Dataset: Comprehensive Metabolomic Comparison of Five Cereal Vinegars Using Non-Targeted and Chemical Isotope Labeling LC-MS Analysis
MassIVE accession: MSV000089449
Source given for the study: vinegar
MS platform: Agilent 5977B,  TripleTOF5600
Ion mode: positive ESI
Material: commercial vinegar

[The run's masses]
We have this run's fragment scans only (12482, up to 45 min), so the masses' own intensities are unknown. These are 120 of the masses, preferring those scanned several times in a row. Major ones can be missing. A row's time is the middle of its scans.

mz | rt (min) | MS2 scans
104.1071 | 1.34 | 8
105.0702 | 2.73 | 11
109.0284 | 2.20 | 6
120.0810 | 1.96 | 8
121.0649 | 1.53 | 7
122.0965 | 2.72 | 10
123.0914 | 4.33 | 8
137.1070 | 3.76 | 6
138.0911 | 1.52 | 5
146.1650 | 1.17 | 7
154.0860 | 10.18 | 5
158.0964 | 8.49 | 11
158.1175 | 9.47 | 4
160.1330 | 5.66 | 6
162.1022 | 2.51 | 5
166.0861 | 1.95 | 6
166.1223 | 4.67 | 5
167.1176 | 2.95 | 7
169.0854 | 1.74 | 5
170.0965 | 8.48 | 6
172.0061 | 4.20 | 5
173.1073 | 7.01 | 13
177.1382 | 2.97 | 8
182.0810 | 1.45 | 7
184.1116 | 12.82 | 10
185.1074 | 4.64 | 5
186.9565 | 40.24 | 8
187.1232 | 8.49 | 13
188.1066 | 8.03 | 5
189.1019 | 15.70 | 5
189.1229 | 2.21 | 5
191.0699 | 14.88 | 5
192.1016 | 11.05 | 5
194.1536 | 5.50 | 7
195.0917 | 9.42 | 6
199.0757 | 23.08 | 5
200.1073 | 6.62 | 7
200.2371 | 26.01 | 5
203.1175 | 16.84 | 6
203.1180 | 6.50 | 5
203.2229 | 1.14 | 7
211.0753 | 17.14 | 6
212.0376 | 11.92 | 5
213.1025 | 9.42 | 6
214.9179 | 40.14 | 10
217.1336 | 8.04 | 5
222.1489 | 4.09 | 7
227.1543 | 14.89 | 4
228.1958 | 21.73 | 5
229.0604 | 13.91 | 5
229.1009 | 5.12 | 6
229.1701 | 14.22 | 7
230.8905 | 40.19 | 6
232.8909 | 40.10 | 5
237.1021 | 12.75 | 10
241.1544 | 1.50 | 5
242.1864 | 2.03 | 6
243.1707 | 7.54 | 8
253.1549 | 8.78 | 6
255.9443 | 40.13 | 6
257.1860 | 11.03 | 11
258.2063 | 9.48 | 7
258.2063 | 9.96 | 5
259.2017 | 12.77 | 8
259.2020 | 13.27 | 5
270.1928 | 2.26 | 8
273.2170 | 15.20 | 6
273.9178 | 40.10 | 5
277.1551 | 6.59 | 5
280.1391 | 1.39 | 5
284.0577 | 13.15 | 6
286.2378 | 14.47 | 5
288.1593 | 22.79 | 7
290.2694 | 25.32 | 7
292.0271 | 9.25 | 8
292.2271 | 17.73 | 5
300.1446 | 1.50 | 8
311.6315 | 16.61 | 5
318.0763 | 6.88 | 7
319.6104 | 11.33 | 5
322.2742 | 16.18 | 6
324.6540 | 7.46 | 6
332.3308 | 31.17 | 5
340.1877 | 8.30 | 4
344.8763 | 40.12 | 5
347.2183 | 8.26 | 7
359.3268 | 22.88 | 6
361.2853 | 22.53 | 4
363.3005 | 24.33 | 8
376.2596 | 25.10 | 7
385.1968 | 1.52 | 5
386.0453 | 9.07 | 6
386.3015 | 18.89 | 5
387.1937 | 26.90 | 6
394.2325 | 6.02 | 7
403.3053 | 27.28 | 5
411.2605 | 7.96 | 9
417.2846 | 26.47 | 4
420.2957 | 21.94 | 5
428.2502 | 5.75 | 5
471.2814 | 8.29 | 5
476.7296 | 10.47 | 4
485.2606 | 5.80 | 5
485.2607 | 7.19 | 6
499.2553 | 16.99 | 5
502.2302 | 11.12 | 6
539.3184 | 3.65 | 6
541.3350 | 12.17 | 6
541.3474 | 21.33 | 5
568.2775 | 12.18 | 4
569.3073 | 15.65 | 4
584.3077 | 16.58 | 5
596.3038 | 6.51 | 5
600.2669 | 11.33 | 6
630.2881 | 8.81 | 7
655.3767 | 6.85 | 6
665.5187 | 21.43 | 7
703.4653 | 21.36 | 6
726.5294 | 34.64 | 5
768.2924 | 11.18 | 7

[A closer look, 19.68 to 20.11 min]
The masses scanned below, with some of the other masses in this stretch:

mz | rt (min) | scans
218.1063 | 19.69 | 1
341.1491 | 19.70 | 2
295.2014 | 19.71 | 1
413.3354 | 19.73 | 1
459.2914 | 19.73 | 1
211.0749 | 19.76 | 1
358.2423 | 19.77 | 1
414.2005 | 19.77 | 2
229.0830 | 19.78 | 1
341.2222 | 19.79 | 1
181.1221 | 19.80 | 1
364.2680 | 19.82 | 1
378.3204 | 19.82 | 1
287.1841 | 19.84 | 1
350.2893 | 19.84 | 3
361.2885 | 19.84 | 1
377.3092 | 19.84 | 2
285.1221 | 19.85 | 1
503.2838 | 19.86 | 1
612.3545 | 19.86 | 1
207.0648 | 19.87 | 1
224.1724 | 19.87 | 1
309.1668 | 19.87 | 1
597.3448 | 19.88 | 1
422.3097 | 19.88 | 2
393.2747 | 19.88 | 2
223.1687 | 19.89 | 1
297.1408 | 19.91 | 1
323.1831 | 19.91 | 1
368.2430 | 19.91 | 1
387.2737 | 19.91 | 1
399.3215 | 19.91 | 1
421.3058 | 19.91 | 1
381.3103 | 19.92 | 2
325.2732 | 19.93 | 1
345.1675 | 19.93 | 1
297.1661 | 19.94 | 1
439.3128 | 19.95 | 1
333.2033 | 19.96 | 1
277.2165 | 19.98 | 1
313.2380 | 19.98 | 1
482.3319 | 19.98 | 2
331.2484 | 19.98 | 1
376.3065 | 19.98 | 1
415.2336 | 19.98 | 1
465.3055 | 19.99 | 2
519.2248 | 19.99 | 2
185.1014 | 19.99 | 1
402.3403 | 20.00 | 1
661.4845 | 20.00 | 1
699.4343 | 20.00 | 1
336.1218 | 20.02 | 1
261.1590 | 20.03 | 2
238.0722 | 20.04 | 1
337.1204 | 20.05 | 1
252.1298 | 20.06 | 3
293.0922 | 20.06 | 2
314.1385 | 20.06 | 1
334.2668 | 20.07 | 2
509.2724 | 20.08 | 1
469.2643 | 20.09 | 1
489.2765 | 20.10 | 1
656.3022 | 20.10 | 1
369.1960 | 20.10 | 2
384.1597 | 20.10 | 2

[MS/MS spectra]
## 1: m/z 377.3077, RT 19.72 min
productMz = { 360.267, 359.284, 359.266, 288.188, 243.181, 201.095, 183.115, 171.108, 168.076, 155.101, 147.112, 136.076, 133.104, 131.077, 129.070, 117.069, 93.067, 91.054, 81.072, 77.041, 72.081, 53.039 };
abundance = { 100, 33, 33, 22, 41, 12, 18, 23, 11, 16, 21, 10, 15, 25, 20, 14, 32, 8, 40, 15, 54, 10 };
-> Fragments with one fitting formula: 147.112 C6H15N2O2+, 129.070 C10H9+, 72.081 C4H10N+, 53.039 C4H5+.

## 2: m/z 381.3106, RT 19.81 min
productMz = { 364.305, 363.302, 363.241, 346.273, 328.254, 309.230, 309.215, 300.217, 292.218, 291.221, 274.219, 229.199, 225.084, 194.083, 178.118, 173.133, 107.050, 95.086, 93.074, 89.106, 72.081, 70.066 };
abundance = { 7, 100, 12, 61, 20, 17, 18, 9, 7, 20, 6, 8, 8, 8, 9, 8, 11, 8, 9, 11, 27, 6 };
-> Ion formula C22H41N2O3+; adduct and structure open.
Fragment ions: 70.066 = C4H8N+ | 72.081 = C4H10N+ | 95.086 = C7H11+ | 107.050 = C7H7O+ | 173.133 = C13H17+ | 291.221 = C18H29NO2+• | 309.230 = C18H31NO3+• | 346.273 = C22H36NO2+ (H2O + NH3 lost) | 363.302 = C22H39N2O2+ (H2O lost)

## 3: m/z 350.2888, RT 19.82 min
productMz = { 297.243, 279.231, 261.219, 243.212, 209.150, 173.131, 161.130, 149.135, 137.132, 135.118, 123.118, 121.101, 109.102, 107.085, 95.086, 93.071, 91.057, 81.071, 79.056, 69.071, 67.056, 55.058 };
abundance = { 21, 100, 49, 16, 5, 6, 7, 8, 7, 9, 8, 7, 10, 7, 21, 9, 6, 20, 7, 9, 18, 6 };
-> C18H40NO5+; most likely C18H36O5 as [M+NH4]+. No structure assigned. Likely class: Fatty Acyls.
Fragment ions: 93.071 = C7H9+ | 95.086 = C7H11+ | 107.085 = C8H11+ | 109.102 = C8H13+ | 121.101 = C9H13+ | 123.118 = C9H15+ | 135.118 = C10H15+ | 137.132 = C10H17+ | 279.231 = C18H31O2+ | 297.243 = C18H33O3+ (2 H2O + NH3 lost)
Possible structures for C18H36O5 [M+NH4]+ (probability): Isophloionolic acid, O=C(O)CCCCCCCC(O)C(O)CCCCCCCCO 19% | none of these 81%

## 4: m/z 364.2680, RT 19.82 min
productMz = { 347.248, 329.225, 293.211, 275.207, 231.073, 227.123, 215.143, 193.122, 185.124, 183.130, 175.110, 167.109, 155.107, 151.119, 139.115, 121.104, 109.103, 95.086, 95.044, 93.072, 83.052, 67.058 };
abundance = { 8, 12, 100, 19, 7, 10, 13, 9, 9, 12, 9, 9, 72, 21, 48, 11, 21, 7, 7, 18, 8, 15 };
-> Ion formula probably C18H38NO6+.

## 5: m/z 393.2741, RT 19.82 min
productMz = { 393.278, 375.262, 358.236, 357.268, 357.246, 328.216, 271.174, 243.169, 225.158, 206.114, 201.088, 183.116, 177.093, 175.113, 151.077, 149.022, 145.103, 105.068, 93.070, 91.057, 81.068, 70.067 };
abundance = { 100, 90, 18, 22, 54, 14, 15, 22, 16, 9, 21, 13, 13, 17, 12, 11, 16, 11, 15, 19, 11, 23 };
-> Mass differences fit H2O + NH3 to 358.236. Fragments with one fitting formula: 145.103 C11H13+, 93.070 C7H9+.

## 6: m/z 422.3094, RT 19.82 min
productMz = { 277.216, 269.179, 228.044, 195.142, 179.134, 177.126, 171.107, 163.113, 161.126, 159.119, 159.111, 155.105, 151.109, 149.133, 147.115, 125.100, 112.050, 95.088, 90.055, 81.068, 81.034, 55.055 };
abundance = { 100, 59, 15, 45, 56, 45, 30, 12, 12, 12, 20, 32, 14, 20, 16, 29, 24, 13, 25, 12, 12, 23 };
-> Fragments with one fitting formula: 163.113 C11H15O+, 149.133 C11H17+, 112.050 C4H6N3O+, 90.055 C3H8NO2+, 81.034 C5H5O+, 55.055 C4H7+.

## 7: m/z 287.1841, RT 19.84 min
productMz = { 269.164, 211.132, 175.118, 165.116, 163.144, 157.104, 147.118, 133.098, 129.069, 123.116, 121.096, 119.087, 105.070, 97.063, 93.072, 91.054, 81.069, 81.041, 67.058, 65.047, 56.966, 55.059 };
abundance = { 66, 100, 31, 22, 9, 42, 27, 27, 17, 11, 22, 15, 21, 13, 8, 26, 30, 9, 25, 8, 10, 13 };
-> Fragments with one fitting formula: 163.144 C7H19N2O2+, 147.118 C11H15+, 121.096 C4H13N2O2+, 119.087 C9H11+, 91.054 C7H7+. Possible markers: 91.054 (benzyl or tropylium).

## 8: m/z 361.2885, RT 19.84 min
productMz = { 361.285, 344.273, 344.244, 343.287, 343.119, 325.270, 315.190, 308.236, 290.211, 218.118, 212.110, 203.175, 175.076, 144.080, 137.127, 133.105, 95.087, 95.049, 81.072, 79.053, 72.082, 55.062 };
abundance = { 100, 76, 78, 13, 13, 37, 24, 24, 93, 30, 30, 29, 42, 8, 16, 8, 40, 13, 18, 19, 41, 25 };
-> Fragments with one fitting formula: 72.082 C4H10N+.

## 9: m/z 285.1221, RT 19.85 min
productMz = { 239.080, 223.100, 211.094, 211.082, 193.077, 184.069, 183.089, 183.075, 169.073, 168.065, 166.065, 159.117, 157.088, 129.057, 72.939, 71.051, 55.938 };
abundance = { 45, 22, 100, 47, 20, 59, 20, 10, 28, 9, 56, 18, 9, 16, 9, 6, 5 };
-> Mass differences fit C2H6O to 239.080. Fragments with one fitting formula: 159.117 C12H15+.

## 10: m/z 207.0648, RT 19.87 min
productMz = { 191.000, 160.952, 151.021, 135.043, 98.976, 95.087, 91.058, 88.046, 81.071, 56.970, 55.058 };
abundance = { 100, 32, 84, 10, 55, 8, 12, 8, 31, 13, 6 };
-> Fragments with one fitting formula: 95.087 C7H11+, 81.071 C6H9+.

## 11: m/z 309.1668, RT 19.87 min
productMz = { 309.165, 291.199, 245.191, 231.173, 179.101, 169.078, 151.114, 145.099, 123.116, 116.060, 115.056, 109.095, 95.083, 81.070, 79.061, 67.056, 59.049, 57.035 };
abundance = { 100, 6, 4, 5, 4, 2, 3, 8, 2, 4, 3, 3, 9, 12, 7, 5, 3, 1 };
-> Fragments with one fitting formula: 115.056 C9H7+, 81.070 C6H9+, 59.049 C3H7O+.

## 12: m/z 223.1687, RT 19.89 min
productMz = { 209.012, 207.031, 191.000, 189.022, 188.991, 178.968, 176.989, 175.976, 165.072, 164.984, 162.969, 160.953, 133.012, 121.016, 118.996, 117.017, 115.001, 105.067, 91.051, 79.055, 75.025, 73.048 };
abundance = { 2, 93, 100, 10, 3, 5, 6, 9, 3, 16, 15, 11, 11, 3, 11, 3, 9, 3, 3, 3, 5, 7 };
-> Ion formula probably C14H23O2+. The call may need more than this one scan. Some main peaks are unassigned, so the spectrum may be mixed.

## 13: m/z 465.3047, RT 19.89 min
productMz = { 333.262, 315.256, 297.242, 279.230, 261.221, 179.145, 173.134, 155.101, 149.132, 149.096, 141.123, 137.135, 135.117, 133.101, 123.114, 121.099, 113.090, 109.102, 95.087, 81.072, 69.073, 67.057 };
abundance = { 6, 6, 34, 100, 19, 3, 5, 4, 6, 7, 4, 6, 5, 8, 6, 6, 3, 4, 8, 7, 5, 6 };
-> C23H45O9+; most likely C23H44O9 as [M+H]+. No structure assigned. Some main peaks are unassigned, so the spectrum may be mixed.

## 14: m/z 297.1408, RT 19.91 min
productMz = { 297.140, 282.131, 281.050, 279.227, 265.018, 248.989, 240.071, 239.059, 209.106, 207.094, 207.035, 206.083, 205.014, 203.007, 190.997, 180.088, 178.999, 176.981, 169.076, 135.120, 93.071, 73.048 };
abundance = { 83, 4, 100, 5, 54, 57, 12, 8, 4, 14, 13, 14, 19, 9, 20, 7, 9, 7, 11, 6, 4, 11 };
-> Reads as siloxane background ion.

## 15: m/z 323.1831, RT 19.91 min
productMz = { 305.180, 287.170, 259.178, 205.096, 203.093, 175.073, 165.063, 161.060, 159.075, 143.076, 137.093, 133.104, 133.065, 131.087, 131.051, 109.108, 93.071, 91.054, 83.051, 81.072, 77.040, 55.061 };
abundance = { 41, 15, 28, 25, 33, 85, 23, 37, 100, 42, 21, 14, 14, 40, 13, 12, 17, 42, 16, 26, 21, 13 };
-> Fragments with one fitting formula: 131.087 C10H11+, 93.071 C7H9+, 77.040 C6H5+.

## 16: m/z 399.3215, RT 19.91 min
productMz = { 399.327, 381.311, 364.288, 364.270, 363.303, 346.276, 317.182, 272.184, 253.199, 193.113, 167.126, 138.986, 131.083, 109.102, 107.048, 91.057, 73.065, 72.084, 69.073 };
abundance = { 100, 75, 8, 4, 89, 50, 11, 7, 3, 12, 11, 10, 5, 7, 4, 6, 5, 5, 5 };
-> Mass differences fit H2O to 381.311, 2 H2O to 363.303. Ranked ion formulas (unconfirmed): C22H43N2O4+ 0.98. If right, neutral C22H42N2O4, [M+H]+. Assuming C22H43N2O4+: peaks explained: 381.311 C22H41N2O3+, 364.288 C22H38NO3+, 363.303 C22H39N2O2+, 346.276 C22H36NO2+, 109.102 C8H13+, 107.048 C7H7O+, 73.065 C4H9O+.

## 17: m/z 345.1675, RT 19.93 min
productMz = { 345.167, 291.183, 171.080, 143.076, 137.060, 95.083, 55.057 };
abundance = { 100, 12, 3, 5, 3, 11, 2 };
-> Ion formula probably C18H26NaO5+.

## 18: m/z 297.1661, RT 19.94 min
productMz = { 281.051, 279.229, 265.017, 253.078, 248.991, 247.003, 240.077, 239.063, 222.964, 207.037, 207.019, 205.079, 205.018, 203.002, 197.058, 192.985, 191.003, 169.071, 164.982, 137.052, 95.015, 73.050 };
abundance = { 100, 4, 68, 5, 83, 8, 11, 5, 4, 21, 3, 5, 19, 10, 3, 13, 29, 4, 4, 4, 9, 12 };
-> Reads as siloxane background ion.

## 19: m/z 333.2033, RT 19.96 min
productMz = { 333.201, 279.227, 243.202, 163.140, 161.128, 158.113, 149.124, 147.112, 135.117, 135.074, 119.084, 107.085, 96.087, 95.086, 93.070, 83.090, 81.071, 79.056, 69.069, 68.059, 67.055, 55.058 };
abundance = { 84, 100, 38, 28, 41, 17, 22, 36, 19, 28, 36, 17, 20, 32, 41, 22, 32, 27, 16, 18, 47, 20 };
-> Fragments with one fitting formula: 135.117 C10H15+, 95.086 C7H11+, 93.070 C7H9+, 81.071 C6H9+, 67.055 C5H7+.

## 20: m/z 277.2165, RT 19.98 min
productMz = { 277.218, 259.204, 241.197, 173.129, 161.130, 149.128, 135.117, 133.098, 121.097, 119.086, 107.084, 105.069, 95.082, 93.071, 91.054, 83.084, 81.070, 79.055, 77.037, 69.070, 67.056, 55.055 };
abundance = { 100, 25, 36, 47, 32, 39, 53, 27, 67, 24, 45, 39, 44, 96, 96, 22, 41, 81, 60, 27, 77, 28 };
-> Ion formula C18H29O2+; adduct and structure open.

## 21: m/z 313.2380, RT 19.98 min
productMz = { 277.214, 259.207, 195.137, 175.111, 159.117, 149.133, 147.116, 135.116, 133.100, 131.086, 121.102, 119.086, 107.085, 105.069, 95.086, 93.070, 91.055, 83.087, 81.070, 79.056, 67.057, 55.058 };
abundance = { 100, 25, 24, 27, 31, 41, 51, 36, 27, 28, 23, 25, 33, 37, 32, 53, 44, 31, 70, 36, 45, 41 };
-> Ion formula C18H33O4+; adduct and structure open.
Fragment ions: 81.070 = C6H9+ | 83.087 = C6H11+ | 91.055 = C7H7+ | 93.070 = C7H9+ | 95.086 = C7H11+ | 107.085 = C8H11+ | 119.086 = C9H11+ | 121.102 = C9H13+ (C9H20O4 lost) | 131.086 = C10H11+ | 133.100 = C10H13+ | 135.116 = C10H15+ (C8H18O4 lost) | 147.116 = C11H15+ | 149.133 = C11H17+ (C7H16O4 lost) | 159.117 = C12H15+ | 195.137 = C12H19O2+ (C6H14O2 lost) | 259.207 = C18H27O+ (3 H2O lost)

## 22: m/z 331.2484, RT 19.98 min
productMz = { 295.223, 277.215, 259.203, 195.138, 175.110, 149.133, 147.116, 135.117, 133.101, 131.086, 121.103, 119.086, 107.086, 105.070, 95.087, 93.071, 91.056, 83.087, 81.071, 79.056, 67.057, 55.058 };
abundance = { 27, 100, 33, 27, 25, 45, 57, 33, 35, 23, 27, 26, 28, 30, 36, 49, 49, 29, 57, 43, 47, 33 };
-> Ion formula C18H35O5+; adduct and structure open. Likely class: Fatty Acyls.
Fragment ions: 91.056 = C7H7+ | 93.071 = C7H9+ | 95.087 = C7H11+ | 105.070 = C8H9+ | 107.086 = C8H11+ | 119.086 = C9H11+ | 121.103 = C9H13+ | 131.086 = C10H11+ | 133.101 = C10H13+ | 135.117 = C10H15+ | 147.116 = C11H15+ | 149.133 = C11H17+ | 277.215 = C18H29O2+ (3 H2O lost)

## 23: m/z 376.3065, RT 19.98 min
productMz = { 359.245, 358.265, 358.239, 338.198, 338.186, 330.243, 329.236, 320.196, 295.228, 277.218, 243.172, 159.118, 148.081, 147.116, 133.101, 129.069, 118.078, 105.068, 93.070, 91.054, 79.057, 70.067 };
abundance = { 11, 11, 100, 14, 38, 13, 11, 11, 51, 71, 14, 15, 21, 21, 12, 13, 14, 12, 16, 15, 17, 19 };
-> Fragments with one fitting formula: 159.118 C12H15+, 133.101 C10H13+, 93.070 C7H9+, 91.054 C7H7+. Possible markers: 91.054 (benzyl or tropylium).

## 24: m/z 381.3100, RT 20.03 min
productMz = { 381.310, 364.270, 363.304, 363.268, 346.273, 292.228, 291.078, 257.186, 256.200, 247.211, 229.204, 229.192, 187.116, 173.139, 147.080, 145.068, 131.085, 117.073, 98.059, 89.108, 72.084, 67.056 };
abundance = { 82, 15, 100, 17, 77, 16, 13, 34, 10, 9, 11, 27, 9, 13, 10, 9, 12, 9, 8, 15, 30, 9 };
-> Ion formula probably C22H41N2O3+.
Fragment ions: 89.108 = C4H13N2+ | 131.085 = C10H11+ | 147.080 = C10H11O+ | 229.192 = C12H25N2O2+ (C10H16O lost) | 257.186 = C13H25N2O3+ (C9H16 lost) | 292.228 = C18H30NO2+ (C4H11NO lost) | 346.273 = C22H36NO2+ (H2O + NH3 lost) | 363.304 = C22H39N2O2+ (H2O lost) | 381.310 = C22H41N2O3+ precursor

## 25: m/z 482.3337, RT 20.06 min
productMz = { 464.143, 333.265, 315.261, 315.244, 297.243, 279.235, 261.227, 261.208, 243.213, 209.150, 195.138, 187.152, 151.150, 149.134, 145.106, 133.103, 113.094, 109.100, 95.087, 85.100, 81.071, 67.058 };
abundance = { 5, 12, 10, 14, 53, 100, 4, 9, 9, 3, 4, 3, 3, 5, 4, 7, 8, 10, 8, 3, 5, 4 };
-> Ion formula probably C23H48NO9+. This ion alone may not settle the call. Some main peaks are unassigned, so the spectrum may be mixed.

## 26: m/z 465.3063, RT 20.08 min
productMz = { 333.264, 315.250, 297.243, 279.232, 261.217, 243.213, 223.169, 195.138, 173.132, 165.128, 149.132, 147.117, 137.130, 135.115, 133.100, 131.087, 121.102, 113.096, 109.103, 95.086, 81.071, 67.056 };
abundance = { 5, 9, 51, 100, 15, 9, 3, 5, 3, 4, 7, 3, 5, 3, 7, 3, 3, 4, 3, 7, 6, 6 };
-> C23H45O9+; most likely C23H44O9 as [M+H]+. No structure assigned. Some main peaks are unassigned, so the spectrum may be mixed.

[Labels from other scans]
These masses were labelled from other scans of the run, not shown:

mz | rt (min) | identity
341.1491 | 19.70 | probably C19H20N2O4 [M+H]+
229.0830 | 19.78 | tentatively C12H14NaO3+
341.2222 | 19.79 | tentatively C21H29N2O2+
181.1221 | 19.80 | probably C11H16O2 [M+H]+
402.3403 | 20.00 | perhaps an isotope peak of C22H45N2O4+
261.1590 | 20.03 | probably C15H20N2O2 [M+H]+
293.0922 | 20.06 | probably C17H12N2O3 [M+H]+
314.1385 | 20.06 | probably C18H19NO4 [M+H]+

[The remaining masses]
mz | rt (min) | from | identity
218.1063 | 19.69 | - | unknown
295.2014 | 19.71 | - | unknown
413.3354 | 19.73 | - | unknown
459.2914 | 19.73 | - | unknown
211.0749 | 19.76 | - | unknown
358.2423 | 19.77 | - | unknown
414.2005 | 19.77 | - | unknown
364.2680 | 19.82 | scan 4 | tentatively C18H38NO6+
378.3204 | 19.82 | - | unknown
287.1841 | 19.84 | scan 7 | unknown
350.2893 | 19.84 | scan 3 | probably C18H36O5 [M+NH4]+
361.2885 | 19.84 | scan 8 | unknown
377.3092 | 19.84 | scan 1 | unknown
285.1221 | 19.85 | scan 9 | unknown
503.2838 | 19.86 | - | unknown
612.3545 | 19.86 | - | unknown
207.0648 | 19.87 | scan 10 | unknown
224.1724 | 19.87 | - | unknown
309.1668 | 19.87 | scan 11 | unknown
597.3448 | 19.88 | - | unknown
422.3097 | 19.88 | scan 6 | unknown
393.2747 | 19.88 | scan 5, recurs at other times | unknown (perhaps background, or a peak's tail)
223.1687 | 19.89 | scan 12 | tentatively C14H23O2+ (the spectrum may be mixed)
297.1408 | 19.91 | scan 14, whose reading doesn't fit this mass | unknown
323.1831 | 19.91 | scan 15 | unknown
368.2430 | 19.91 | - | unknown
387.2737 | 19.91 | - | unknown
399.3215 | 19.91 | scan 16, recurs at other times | unknown (perhaps background, or a peak's tail)
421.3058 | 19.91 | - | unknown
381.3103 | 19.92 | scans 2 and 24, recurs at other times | C22H41N2O3+ (perhaps background, or a peak's tail)
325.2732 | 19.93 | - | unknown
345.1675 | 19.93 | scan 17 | tentatively C18H26NaO5+
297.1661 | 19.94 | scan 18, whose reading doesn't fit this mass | unknown
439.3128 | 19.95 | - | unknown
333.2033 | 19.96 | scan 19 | unknown
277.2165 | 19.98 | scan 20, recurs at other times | probably C18H29O2+ (perhaps background, or a peak's tail)
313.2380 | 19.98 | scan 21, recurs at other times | C18H33O4+ (perhaps background, or a peak's tail)
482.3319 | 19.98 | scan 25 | tentatively C23H48NO9+ (the spectrum may be mixed)
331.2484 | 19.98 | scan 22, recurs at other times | C18H35O5+ (perhaps background, or a peak's tail)
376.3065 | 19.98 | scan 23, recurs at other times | unknown (perhaps background, or a peak's tail)
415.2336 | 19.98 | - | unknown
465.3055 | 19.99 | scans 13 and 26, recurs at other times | probably C23H44O9 [M+H]+ (the spectrum may be mixed) (perhaps background, or a peak's tail)
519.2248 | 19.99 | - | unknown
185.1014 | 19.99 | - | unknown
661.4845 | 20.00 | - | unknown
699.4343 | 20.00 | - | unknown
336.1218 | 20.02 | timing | probably [M+Na]+ of the molecule that gives 314.1385 (C18H19NO4)
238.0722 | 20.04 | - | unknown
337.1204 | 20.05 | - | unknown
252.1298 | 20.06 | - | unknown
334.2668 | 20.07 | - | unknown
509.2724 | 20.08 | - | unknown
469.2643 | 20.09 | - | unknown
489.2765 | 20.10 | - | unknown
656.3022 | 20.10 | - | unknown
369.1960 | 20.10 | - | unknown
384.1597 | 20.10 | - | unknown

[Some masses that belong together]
- At 20.06 min, 2 masses probably come from one molecule, C18H19NO4: 314.1385 [M+H]+ and 336.1218 [M+Na]+.